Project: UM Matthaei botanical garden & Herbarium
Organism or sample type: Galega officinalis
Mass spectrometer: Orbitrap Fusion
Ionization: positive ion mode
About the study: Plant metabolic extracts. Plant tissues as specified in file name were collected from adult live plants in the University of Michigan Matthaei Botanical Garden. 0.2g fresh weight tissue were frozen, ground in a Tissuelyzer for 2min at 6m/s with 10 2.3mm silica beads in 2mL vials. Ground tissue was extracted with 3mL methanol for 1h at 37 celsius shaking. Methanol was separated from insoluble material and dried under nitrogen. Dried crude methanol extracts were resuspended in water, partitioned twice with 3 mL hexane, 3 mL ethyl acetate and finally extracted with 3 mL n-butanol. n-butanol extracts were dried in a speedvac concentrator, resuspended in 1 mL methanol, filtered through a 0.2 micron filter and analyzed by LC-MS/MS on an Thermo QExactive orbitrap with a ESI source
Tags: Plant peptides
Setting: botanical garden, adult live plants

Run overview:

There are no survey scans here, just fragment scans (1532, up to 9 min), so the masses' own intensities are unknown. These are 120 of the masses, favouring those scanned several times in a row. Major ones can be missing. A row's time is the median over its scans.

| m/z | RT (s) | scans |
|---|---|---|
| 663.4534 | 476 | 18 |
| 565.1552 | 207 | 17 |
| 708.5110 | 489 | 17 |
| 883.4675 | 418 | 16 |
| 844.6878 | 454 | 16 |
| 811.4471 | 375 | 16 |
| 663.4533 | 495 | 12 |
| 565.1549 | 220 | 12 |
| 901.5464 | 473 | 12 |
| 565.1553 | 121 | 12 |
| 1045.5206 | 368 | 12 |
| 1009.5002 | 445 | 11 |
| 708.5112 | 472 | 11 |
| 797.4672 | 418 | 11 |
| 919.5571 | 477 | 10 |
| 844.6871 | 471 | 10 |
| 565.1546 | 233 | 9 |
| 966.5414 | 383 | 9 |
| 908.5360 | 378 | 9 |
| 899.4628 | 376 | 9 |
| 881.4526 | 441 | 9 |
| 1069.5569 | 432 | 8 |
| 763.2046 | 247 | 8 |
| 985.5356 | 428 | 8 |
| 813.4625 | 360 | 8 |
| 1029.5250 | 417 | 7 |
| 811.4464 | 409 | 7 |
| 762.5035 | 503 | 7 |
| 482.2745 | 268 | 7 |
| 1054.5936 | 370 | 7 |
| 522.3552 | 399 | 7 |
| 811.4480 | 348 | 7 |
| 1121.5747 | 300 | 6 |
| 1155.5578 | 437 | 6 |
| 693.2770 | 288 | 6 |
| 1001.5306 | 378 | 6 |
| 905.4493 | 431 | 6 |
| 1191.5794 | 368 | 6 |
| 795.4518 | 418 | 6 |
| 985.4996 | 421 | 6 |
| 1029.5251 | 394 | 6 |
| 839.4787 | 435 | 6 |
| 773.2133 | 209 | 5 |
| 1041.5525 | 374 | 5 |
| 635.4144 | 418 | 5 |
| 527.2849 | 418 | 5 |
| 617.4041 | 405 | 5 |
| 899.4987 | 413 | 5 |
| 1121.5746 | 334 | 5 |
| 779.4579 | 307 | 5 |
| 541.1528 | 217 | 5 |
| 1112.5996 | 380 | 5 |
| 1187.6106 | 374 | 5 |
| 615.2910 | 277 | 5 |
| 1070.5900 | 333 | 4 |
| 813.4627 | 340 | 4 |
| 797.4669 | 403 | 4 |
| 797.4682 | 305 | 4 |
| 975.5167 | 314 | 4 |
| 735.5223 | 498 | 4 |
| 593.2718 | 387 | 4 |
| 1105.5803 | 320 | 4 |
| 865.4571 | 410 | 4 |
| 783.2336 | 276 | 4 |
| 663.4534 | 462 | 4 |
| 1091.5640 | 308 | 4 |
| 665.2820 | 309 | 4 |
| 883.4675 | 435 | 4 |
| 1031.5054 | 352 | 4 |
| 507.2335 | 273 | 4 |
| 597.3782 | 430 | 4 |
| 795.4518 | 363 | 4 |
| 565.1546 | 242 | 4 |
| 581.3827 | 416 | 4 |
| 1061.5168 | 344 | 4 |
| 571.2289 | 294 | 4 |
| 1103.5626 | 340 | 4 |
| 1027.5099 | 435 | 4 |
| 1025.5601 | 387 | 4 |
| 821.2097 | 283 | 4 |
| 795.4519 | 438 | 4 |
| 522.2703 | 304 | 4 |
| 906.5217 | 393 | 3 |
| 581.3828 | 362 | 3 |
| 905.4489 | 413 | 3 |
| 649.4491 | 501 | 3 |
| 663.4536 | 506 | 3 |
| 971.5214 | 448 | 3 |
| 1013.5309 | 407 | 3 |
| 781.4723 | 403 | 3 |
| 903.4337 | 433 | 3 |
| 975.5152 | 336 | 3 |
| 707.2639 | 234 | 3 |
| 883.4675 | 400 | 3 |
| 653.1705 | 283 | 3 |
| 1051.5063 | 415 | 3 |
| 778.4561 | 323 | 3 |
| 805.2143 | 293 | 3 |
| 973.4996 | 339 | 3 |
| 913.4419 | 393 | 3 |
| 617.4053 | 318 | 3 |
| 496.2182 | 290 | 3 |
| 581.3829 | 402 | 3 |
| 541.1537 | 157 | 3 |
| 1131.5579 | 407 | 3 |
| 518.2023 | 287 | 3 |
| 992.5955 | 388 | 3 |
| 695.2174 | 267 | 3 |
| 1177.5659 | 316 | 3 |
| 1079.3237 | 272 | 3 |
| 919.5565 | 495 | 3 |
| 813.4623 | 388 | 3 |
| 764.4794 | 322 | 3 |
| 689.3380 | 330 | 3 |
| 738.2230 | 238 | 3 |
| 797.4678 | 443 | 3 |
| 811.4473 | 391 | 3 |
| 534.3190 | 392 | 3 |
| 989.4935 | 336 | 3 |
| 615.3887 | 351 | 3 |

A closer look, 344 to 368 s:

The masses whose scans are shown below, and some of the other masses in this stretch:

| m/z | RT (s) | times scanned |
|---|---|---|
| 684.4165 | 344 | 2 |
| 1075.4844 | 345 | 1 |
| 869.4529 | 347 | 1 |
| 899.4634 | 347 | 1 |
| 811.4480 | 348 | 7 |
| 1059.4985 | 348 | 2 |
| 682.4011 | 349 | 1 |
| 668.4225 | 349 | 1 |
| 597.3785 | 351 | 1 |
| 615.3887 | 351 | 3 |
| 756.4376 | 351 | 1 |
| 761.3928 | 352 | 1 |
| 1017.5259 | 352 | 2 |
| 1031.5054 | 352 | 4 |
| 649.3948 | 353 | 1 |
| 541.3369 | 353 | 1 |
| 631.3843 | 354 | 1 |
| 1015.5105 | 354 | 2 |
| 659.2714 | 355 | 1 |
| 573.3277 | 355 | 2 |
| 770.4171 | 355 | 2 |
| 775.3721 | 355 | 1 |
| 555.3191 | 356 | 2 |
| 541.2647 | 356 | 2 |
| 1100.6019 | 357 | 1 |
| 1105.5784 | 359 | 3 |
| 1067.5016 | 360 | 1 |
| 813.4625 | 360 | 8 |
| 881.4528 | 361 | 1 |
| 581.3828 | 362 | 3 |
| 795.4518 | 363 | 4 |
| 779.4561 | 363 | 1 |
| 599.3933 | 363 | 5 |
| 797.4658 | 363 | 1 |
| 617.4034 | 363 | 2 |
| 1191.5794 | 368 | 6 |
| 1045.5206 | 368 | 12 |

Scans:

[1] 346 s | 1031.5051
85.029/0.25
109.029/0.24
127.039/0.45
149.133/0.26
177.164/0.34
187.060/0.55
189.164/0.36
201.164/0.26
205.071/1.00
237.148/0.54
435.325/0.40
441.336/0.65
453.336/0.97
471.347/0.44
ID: The ion is C50H79O22+.

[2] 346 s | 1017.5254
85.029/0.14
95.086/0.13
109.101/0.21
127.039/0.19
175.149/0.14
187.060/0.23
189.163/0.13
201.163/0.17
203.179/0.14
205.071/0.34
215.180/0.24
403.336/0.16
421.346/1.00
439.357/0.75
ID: Fragments: 439.357 C30H47O2+, 421.346 C30H45O+, 205.071 C8H13O6+. C50H81O21+; most likely C50H80O21 as [M+H]+. No structure assigned.

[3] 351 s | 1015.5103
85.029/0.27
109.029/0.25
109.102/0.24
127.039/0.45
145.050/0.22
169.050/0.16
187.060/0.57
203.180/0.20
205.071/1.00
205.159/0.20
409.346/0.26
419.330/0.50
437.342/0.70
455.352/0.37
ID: Fragments: 437.342 C30H45O2+, 419.330 C30H43O+, 205.071 C8H13O6+, 187.060 C8H11O5+. The ion is C50H79O21+.

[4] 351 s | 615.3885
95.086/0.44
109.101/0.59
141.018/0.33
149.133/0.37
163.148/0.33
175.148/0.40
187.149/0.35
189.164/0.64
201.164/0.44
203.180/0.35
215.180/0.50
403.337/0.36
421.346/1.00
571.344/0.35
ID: Assigned ions: 421.346 C30H45O+, 189.164 C14H21+, 109.101 C8H13+. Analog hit: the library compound | CC(=O)OCC1(C)C(OC(C)=O)CCC2(C)CC3CCC4=C(CC(=O)C5C4(C)CCC(OC(C)=O)C5(C)C)CC3(C)CC21 | [M+H]+ | delta +15.9949 | +O. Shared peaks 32, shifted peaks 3. That gives C36H54O8 ([M+H]+). Most simply an extra oxygen (hydroxylated or oxidized form), position undetermined. The link is tentative.

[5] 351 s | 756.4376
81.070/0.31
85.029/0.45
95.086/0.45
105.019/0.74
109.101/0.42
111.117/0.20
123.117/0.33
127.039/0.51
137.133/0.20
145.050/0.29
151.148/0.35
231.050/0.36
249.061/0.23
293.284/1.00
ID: Assigned ions: 293.284 C20H37O+, 127.039 C6H7O3+, 105.019 C3H5O4+, 95.086 C7H11+. Tentative composition C35H66NO16+.

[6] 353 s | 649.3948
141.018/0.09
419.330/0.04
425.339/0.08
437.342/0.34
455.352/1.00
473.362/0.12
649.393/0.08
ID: Assigned ions: 473.362 C30H49O4+, 455.352 C30H47O3+, 437.342 C30H45O2+, 141.018 C6H5O4+. C36H57O10+; most likely C36H56O10 as [M+H]+. No structure assigned.

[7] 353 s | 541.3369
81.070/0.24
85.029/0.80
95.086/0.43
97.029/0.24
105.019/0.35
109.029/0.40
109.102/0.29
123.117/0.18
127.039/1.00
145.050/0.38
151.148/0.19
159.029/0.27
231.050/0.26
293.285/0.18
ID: Assigned product ions: 127.039 C6H7O3+, 109.029 C6H5O2+, 95.086 C7H11+, 85.029 C4H5O2+. The ion is C29H49O9+.

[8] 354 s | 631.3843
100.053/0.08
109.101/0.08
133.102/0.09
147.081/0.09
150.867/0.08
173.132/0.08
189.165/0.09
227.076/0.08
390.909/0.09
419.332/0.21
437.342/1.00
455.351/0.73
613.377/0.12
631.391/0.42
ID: Elutes with scan 6, and the two masses fit one molecule, C36H56O10, as [M+H]+ there and [M+H-H2O]+ here. That would make the ion C36H55O9+.

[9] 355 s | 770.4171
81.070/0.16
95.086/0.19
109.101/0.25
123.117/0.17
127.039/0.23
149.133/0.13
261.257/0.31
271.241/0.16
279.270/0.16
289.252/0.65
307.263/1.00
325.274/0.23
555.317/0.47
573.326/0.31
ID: Low-mass fragments fit 127.039 C6H7O3+, 123.117 C9H15+, 109.101 C8H13+, 95.086 C7H11+, 81.070 C6H9+.

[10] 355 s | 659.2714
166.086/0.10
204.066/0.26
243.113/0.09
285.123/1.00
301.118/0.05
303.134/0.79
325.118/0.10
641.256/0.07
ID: Peaks explained: 325.118 C18H17N2O4+, 303.134 C16H19N2O4+, 285.123 C16H17N2O3+, 243.113 C14H15N2O2+, 204.066 C11H10NO3+, 166.086 C9H12NO2+. C35H39N4O9+; most likely C35H38N4O9 as [M+H]+. No structure assigned. Class: Tetrapyrroles and derivatives.
Structure candidates for C35H38N4O9 [M+H]+, most likely first: COC(=O)C1C(=O)c2c([nH]c(Cc3[nH]c(C=O)c(C)c3CCO)c2C)C1c1[nH]c(C=C2NC(=O)C(C3CO3)=C2C)c(C)c1CCC(=O)O (in silico) 0.20; not listed 0.80

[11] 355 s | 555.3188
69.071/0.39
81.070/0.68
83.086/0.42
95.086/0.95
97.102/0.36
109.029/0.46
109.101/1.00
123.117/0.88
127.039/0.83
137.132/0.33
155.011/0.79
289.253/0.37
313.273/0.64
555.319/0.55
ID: Low-mass fragments fit 127.039 C6H7O3+, 123.117 C9H15+, 109.101 C8H13+, 95.086 C7H11+, 81.070 C6H9+.

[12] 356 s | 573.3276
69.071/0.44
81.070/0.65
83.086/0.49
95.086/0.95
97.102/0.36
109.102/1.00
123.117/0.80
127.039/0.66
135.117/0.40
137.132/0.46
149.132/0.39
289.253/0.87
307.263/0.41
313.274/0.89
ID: Fragments: 313.274 C19H37O3+, 289.253 C20H33O+, 109.102 C8H13+, 95.086 C7H11+. C29H49O11+; most likely C29H48O11 as [M+H]+. No structure assigned.

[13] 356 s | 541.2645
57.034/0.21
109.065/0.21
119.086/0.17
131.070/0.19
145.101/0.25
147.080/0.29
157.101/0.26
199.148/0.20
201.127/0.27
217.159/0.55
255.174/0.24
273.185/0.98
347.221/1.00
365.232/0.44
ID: Precursor loses C6H8O6 to 365.232, C12H20O10 to 217.159. Fragments: 365.232 C21H33O5+, 347.221 C21H31O4+, 273.185 C18H25O2+, 217.159 C15H21O+, 201.127 C14H17O+, 147.080 C10H11O+. Tentative composition C27H41O11+.

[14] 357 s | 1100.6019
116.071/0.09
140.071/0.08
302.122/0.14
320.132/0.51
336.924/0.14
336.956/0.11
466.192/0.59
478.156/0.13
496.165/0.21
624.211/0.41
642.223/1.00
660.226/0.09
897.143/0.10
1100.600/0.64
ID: Low-mass fragments fit 140.071 C7H10NO2+, 116.071 C5H10NO2+.

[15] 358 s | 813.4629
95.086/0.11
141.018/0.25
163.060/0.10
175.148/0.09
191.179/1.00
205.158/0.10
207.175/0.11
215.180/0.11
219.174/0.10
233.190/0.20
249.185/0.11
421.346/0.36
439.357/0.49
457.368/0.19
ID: Assigned ions: 439.357 C30H47O2+, 421.346 C30H45O+, 191.179 C14H23+, 141.018 C6H5O4+. Tentatively Kudzusaponin SA1, CC1(C)CC2C3=CCC4C5(C)CCC(OC6OC(C(=O)O)C(O)C(O)C6OC6OC(CO)C(O)C(O)C6O)C(C)(CO)C5CCC4(C)C3(C)CCC2(C)C(O)C1O or a related isomer (C42H68O15, [M+H]+).
Structure candidates for C42H68O15 [M+H]+, most likely first: Kudzusaponin SA1, CC1(C)CC2C3=CCC4C5(C)CCC(OC6OC(C(=O)O)C(O)C(O)C6OC6OC(CO)C(O)C(O)C6O)C(C)(CO)C5CCC4(C)C3(C)CCC2(C)C(O)C1O 0.16; not listed 0.84

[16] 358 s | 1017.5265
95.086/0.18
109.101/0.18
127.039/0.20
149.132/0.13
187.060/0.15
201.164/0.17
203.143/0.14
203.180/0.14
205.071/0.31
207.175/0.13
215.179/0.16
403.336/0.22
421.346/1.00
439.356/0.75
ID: Peaks explained: 439.356 C30H47O2+, 421.346 C30H45O+, 403.336 C30H43+, 205.071 C8H13O6+. C50H81O21+; most likely C50H80O21 as [M+H]+. No structure assigned.

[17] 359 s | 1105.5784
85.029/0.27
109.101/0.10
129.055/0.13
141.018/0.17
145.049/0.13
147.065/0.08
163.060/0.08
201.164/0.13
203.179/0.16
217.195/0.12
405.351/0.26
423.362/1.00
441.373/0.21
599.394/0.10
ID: Fragment formulas: 423.362 C30H47O+, 405.351 C30H45+, 85.029 C4H5O2+. C54H89O23+; most likely C54H88O23 as [M+H]+. No structure assigned. Class: Prenol lipids.
Structure candidates for C54H88O23 [M+H]+, most likely first: Primulic acid, CC1OC(OC2C(OC3CCC4(C)C(CCC5(C)C4CC=C4C6CC(C)(C)CCC6(CO)C(O)CC45C)C3(C)C)OC(C(=O)O)C(OC3OC(COC4OC(CO)C(O)C(O)C4O)C(O)C(O)C3O)C2O)C(O)C(O)C1O 0.26; CC1OC(OC2C(OC3OC(CO)C(O)C(O)C3OC3OC(CO)C(O)C(O)C3O)OC(C(=O)OC3CCC4(C)C(CCC5(C)C4CC=C4C6CC(C)(C)CCC6(CO)C(O)CC45C)C3(C)C)C(O)C2O)C(O)C(O)C1O 0.06; not listed 0.68

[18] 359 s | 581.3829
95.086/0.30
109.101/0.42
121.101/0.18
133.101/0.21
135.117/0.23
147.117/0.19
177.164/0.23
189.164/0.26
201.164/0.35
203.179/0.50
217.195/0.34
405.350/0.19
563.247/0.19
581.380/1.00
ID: Ranked ion formulas (unconfirmed): C36H53O6+ 0.89. Assuming C36H53O6+: fragment formulas: 203.179 C15H23+, 201.164 C15H21+, 109.101 C8H13+.

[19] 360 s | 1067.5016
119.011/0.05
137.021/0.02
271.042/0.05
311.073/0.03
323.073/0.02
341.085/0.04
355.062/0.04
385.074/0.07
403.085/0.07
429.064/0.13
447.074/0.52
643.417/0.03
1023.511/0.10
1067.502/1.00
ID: C51H80NaO22+; most likely C51H80O22 as [M+Na]+. No structure assigned. Another ion of the same compound would help confirm this.

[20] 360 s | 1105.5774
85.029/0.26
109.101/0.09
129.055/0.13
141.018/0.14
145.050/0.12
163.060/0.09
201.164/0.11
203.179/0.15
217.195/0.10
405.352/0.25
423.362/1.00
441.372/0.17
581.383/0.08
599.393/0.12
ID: Assigned ions: 441.372 C30H49O2+, 423.362 C30H47O+, 405.352 C30H45+, 203.179 C15H23+, 141.018 C6H5O4+, 85.029 C4H5O2+. C54H89O23+; most likely C54H88O23 as [M+H]+. No structure assigned. Class: Prenol lipids.
Structure candidates for C54H88O23 [M+H]+, most likely first: Primulic acid, CC1OC(OC2C(OC3CCC4(C)C(CCC5(C)C4CC=C4C6CC(C)(C)CCC6(CO)C(O)CC45C)C3(C)C)OC(C(=O)O)C(OC3OC(COC4OC(CO)C(O)C(O)C4O)C(O)C(O)C3O)C2O)C(O)C(O)C1O 0.26; CC1OC(OC2C(OC3OC(CO)C(O)C(O)C3OC3OC(CO)C(O)C(O)C3O)OC(C(=O)OC3CCC4(C)C(CCC5(C)C4CC=C4C6CC(C)(C)CCC6(CO)C(O)CC45C)C3(C)C)C(O)C2O)C(O)C(O)C1O 0.06; not listed 0.68

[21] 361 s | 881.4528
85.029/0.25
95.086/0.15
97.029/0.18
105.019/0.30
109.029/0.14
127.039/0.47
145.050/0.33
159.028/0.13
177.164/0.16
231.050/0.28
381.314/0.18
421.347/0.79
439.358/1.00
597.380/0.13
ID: C45H69O17+; most likely C45H68O17 as [M+H]+. No structure assigned.

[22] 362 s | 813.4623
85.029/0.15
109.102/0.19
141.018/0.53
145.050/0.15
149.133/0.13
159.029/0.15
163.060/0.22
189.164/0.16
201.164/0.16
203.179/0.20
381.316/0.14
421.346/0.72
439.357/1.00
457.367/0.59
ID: Assigned ions: 439.357 C30H47O2+, 421.346 C30H45O+. Tentatively Kudzusaponin SA1, CC1(C)CC2C3=CCC4C5(C)CCC(OC6OC(C(=O)O)C(O)C(O)C6OC6OC(CO)C(O)C(O)C6O)C(C)(CO)C5CCC4(C)C3(C)CCC2(C)C(O)C1O or a related isomer (C42H68O15, [M+H]+).
Structure candidates for C42H68O15 [M+H]+, most likely first: Kudzusaponin SA1, CC1(C)CC2C3=CCC4C5(C)CCC(OC6OC(C(=O)O)C(O)C(O)C6OC6OC(CO)C(O)C(O)C6O)C(C)(CO)C5CCC4(C)C3(C)CCC2(C)C(O)C1O 0.16; not listed 0.84

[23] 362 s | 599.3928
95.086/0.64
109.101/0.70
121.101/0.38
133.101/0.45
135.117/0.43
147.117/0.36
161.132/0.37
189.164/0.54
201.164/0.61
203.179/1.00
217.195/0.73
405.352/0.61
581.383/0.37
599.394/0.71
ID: Fragment formulas: 217.195 C16H25+, 203.179 C15H23+. The ion is C36H55O7+.

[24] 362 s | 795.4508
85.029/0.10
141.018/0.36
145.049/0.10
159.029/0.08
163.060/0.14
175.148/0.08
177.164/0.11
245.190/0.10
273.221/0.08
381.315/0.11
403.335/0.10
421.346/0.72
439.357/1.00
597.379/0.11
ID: Elutes with scan 15, and together they fit one molecule, C42H68O15, as [M+H]+ there and [M+H-H2O]+ here. The ion is then C42H67O14+.
Structure candidates for C42H66O14 [M+H]+, most likely first: CC1(C)CC(=O)C2(C)CCC3(C)C(=CCC4C5(C)CCC(OC6OC(C(=O)O)C(O)C(O)C6OC6OC(CO)C(O)C(O)C6O)C(C)(CO)C5CCC43C)C2C1 0.11; not listed 0.89

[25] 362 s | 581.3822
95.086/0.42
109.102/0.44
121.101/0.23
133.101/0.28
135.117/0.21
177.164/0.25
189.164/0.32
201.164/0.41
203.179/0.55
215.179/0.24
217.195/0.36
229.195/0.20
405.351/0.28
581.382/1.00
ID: Precursor loses C6H8O6 to 405.351. Assigned product ions: 217.195 C16H25+, 203.179 C15H23+, 201.164 C15H21+, 189.164 C14H21+, 109.102 C8H13+, 95.086 C7H11+. Tentative composition C36H53O6+.

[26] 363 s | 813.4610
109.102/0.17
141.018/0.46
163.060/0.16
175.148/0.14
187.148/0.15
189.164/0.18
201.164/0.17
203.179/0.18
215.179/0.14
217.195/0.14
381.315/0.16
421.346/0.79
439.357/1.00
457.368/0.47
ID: Tentatively Kudzusaponin SA1, CC1(C)CC2C3=CCC4C5(C)CCC(OC6OC(C(=O)O)C(O)C(O)C6OC6OC(CO)C(O)C(O)C6O)C(C)(CO)C5CCC4(C)C3(C)CCC2(C)C(O)C1O or a related isomer (C42H68O15, [M+H]+).
Structure candidates for C42H68O15 [M+H]+, most likely first: Kudzusaponin SA1, CC1(C)CC2C3=CCC4C5(C)CCC(OC6OC(C(=O)O)C(O)C(O)C6OC6OC(CO)C(O)C(O)C6O)C(C)(CO)C5CCC4(C)C3(C)CCC2(C)C(O)C1O 0.16; not listed 0.84

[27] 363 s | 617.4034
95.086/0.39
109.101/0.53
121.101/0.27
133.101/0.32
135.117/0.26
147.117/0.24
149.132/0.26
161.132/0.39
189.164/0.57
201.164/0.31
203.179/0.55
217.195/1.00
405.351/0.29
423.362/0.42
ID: Fragments: 217.195 C16H25+, 189.164 C14H21+. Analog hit: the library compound | CC(=O)OCC1(C)C(OC(C)=O)CCC2(C)CC3CCC4C(=CC(=O)C5C(C)(C)C(OC(C)=O)CCC45C)CC3(C)CC21 | [M+H]+ | delta +18.0106 | +H2O. (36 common, 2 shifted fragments) Ion formula C36H57O8+. Likely change: water added: a hydrated form, or a less dehydrated ion of the same compound. The formula is firmer than the structure.

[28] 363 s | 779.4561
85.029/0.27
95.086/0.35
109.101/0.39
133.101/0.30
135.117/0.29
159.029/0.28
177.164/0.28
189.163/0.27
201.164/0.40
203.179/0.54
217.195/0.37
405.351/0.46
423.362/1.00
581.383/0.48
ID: Assigned ions: 581.383 C36H53O6+, 423.362 C30H47O+, 405.351 C30H45+, 203.179 C15H23+, 201.164 C15H21+, 109.101 C8H13+. The ion is C42H67O13+. Class: Prenol lipids.

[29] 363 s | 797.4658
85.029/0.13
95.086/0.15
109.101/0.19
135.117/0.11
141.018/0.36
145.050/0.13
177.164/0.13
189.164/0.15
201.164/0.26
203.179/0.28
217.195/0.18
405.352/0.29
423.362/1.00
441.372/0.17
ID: Tentatively Soyasaponin III, CC1(C)CC(O)C2(C)CCC3(C)C(=CCC4C5(C)CCC(OC6OC(C(=O)O)C(O)C(O)C6OC6OC(CO)C(O)C(O)C6O)C(C)(CO)C5CCC43C)C2C1 or a related isomer (C42H68O14, [M+H]+).
Structure candidates for C42H68O14 [M+H]+, most likely first: Soyasaponin III, CC1(C)CC(O)C2(C)CCC3(C)C(=CCC4C5(C)CCC(OC6OC(C(=O)O)C(O)C(O)C6OC6OC(CO)C(O)C(O)C6O)C(C)(CO)C5CCC43C)C2C1 0.29; not listed 0.71

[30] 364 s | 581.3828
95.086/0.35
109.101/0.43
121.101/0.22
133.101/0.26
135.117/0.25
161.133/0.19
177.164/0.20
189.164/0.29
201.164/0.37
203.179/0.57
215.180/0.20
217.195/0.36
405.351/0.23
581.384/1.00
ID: Precursor loses C6H8O6 to 405.351. Fragment formulas: 217.195 C16H25+, 203.179 C15H23+, 201.164 C15H21+, 189.164 C14H21+, 109.101 C8H13+, 95.086 C7H11+. Tentative composition C36H53O6+.

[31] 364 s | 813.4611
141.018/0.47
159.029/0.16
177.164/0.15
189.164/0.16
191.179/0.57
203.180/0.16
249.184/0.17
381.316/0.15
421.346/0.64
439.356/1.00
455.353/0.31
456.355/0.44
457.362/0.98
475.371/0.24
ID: Fragment formulas: 439.356 C30H47O2+, 421.346 C30H45O+, 191.179 C14H23+, 141.018 C6H5O4+. Tentatively Kudzusaponin SA1, CC1(C)CC2C3=CCC4C5(C)CCC(OC6OC(C(=O)O)C(O)C(O)C6OC6OC(CO)C(O)C(O)C6O)C(C)(CO)C5CCC4(C)C3(C)CCC2(C)C(O)C1O or a related isomer (C42H68O15, [M+H]+).
Structure candidates for C42H68O15 [M+H]+, most likely first: Kudzusaponin SA1, CC1(C)CC2C3=CCC4C5(C)CCC(OC6OC(C(=O)O)C(O)C(O)C6OC6OC(CO)C(O)C(O)C6O)C(C)(CO)C5CCC4(C)C3(C)CCC2(C)C(O)C1O 0.16; not listed 0.84

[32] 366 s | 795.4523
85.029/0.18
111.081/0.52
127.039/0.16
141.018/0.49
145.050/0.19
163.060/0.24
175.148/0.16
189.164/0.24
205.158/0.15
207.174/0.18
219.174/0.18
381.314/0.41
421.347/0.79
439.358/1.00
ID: Appears at about the same time as scan 15, and the two masses fit one molecule, C42H68O15, as [M+H]+ there and [M+H-H2O]+ here. That would make the ion C42H67O14+.
Structure candidates for C42H66O14 [M+H]+, most likely first: CC1(C)CC(=O)C2(C)CCC3(C)C(=CCC4C5(C)CCC(OC6OC(C(=O)O)C(O)C(O)C6OC6OC(CO)C(O)C(O)C6O)C(C)(CO)C5CCC43C)C2C1 0.11; not listed 0.89

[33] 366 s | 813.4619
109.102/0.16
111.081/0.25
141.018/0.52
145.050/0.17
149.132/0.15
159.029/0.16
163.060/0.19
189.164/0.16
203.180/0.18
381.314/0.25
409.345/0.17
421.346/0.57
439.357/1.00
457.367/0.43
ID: Peaks explained: 457.367 C30H49O3+, 439.357 C30H47O2+, 421.346 C30H45O+, 163.060 C6H11O5+, 141.018 C6H5O4+, 111.081 C7H11O+. Tentatively Kudzusaponin SA1, CC1(C)CC2C3=CCC4C5(C)CCC(OC6OC(C(=O)O)C(O)C(O)C6OC6OC(CO)C(O)C(O)C6O)C(C)(CO)C5CCC4(C)C3(C)CCC2(C)C(O)C1O or a related isomer (C42H68O15, [M+H]+).
Structure candidates for C42H68O15 [M+H]+, most likely first: Kudzusaponin SA1, CC1(C)CC2C3=CCC4C5(C)CCC(OC6OC(C(=O)O)C(O)C(O)C6OC6OC(CO)C(O)C(O)C6O)C(C)(CO)C5CCC4(C)C3(C)CCC2(C)C(O)C1O 0.16; not listed 0.84

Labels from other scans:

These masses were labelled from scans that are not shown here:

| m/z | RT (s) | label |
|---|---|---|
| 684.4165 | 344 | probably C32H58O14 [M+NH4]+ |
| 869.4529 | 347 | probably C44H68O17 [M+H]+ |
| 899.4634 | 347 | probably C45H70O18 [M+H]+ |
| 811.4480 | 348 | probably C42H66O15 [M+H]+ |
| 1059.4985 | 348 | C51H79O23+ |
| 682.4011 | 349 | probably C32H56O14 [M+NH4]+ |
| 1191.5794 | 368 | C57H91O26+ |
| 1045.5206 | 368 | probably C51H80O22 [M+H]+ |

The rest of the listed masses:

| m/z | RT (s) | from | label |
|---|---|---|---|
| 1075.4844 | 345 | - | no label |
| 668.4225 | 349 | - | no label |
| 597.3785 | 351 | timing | probably [M+H-H2O]+ of the molecule that gives 615.3887 (C36H54O8) |
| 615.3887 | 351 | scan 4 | probably C36H54O8 [M+H]+ |
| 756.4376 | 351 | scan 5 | tentatively C35H66NO16+ |
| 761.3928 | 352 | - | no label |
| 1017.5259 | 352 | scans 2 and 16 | probably C50H80O21 [M+H]+ |
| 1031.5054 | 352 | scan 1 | C50H79O22+ |
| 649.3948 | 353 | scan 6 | probably C36H56O10 [M+H]+ |
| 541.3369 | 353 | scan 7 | C29H49O9+ |
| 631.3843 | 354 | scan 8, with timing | probably [M+H-H2O]+ of the molecule that gives 649.3948 (C36H56O10) |
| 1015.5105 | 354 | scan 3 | C50H79O21+ |
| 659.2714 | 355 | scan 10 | probably C35H38N4O9 [M+H]+ |
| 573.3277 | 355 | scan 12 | probably C29H48O11 [M+H]+ |
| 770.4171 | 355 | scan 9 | no label |
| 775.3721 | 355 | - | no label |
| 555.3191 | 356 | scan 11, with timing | probably [M+H-H2O]+ of the molecule that gives 573.3277 (C29H48O11) |
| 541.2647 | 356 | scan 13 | tentatively C27H41O11+ |
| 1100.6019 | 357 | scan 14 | no label |
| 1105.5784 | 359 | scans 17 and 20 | probably C54H88O23 [M+H]+ |
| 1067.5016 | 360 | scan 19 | probably C51H80O22 [M+Na]+ |
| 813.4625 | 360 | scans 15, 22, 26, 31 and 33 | tentatively Kudzusaponin SA1 or an isomer, C42H68O15 [M+H]+ |
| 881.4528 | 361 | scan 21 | probably C45H68O17 [M+H]+ |
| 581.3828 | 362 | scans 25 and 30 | tentatively C36H53O6+ |
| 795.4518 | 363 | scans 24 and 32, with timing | probably [M+H-H2O]+ of the molecule that gives 813.4625 (tentatively Kudzusaponin SA1 or an isomer) |
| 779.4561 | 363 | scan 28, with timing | probably [M+H-H2O]+ of the molecule that gives 797.4658 (tentatively Soyasaponin III or an isomer) |
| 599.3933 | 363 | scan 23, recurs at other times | C36H55O7+ (perhaps background, or a peak's tail) |
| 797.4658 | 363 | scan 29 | tentatively Soyasaponin III or an isomer, C42H68O14 [M+H]+ |
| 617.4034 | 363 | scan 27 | C36H57O8+ |

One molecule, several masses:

- At 351 s, 2 masses probably come from one molecule, C36H54O8: 615.3887 [M+H]+ and 597.3785 [M+H-H2O]+.
- At 353 s, 2 masses probably come from one molecule, C36H56O10: 649.3948 [M+H]+ and 631.3843 [M+H-H2O]+.
- At 355 s, 2 masses probably come from one molecule, C29H48O11: 573.3277 [M+H]+ and 555.3191 [M+H-H2O]+.
- At 360 s, 2 masses probably come from one molecule, tentatively Kudzusaponin SA1 or an isomer (C42H68O15): 813.4625 [M+H]+ and 795.4518 [M+H-H2O]+.
- At 363 s, 2 masses probably come from one molecule, tentatively Soyasaponin III or an isomer (C42H68O14): 797.4658 [M+H]+ and 779.4561 [M+H-H2O]+.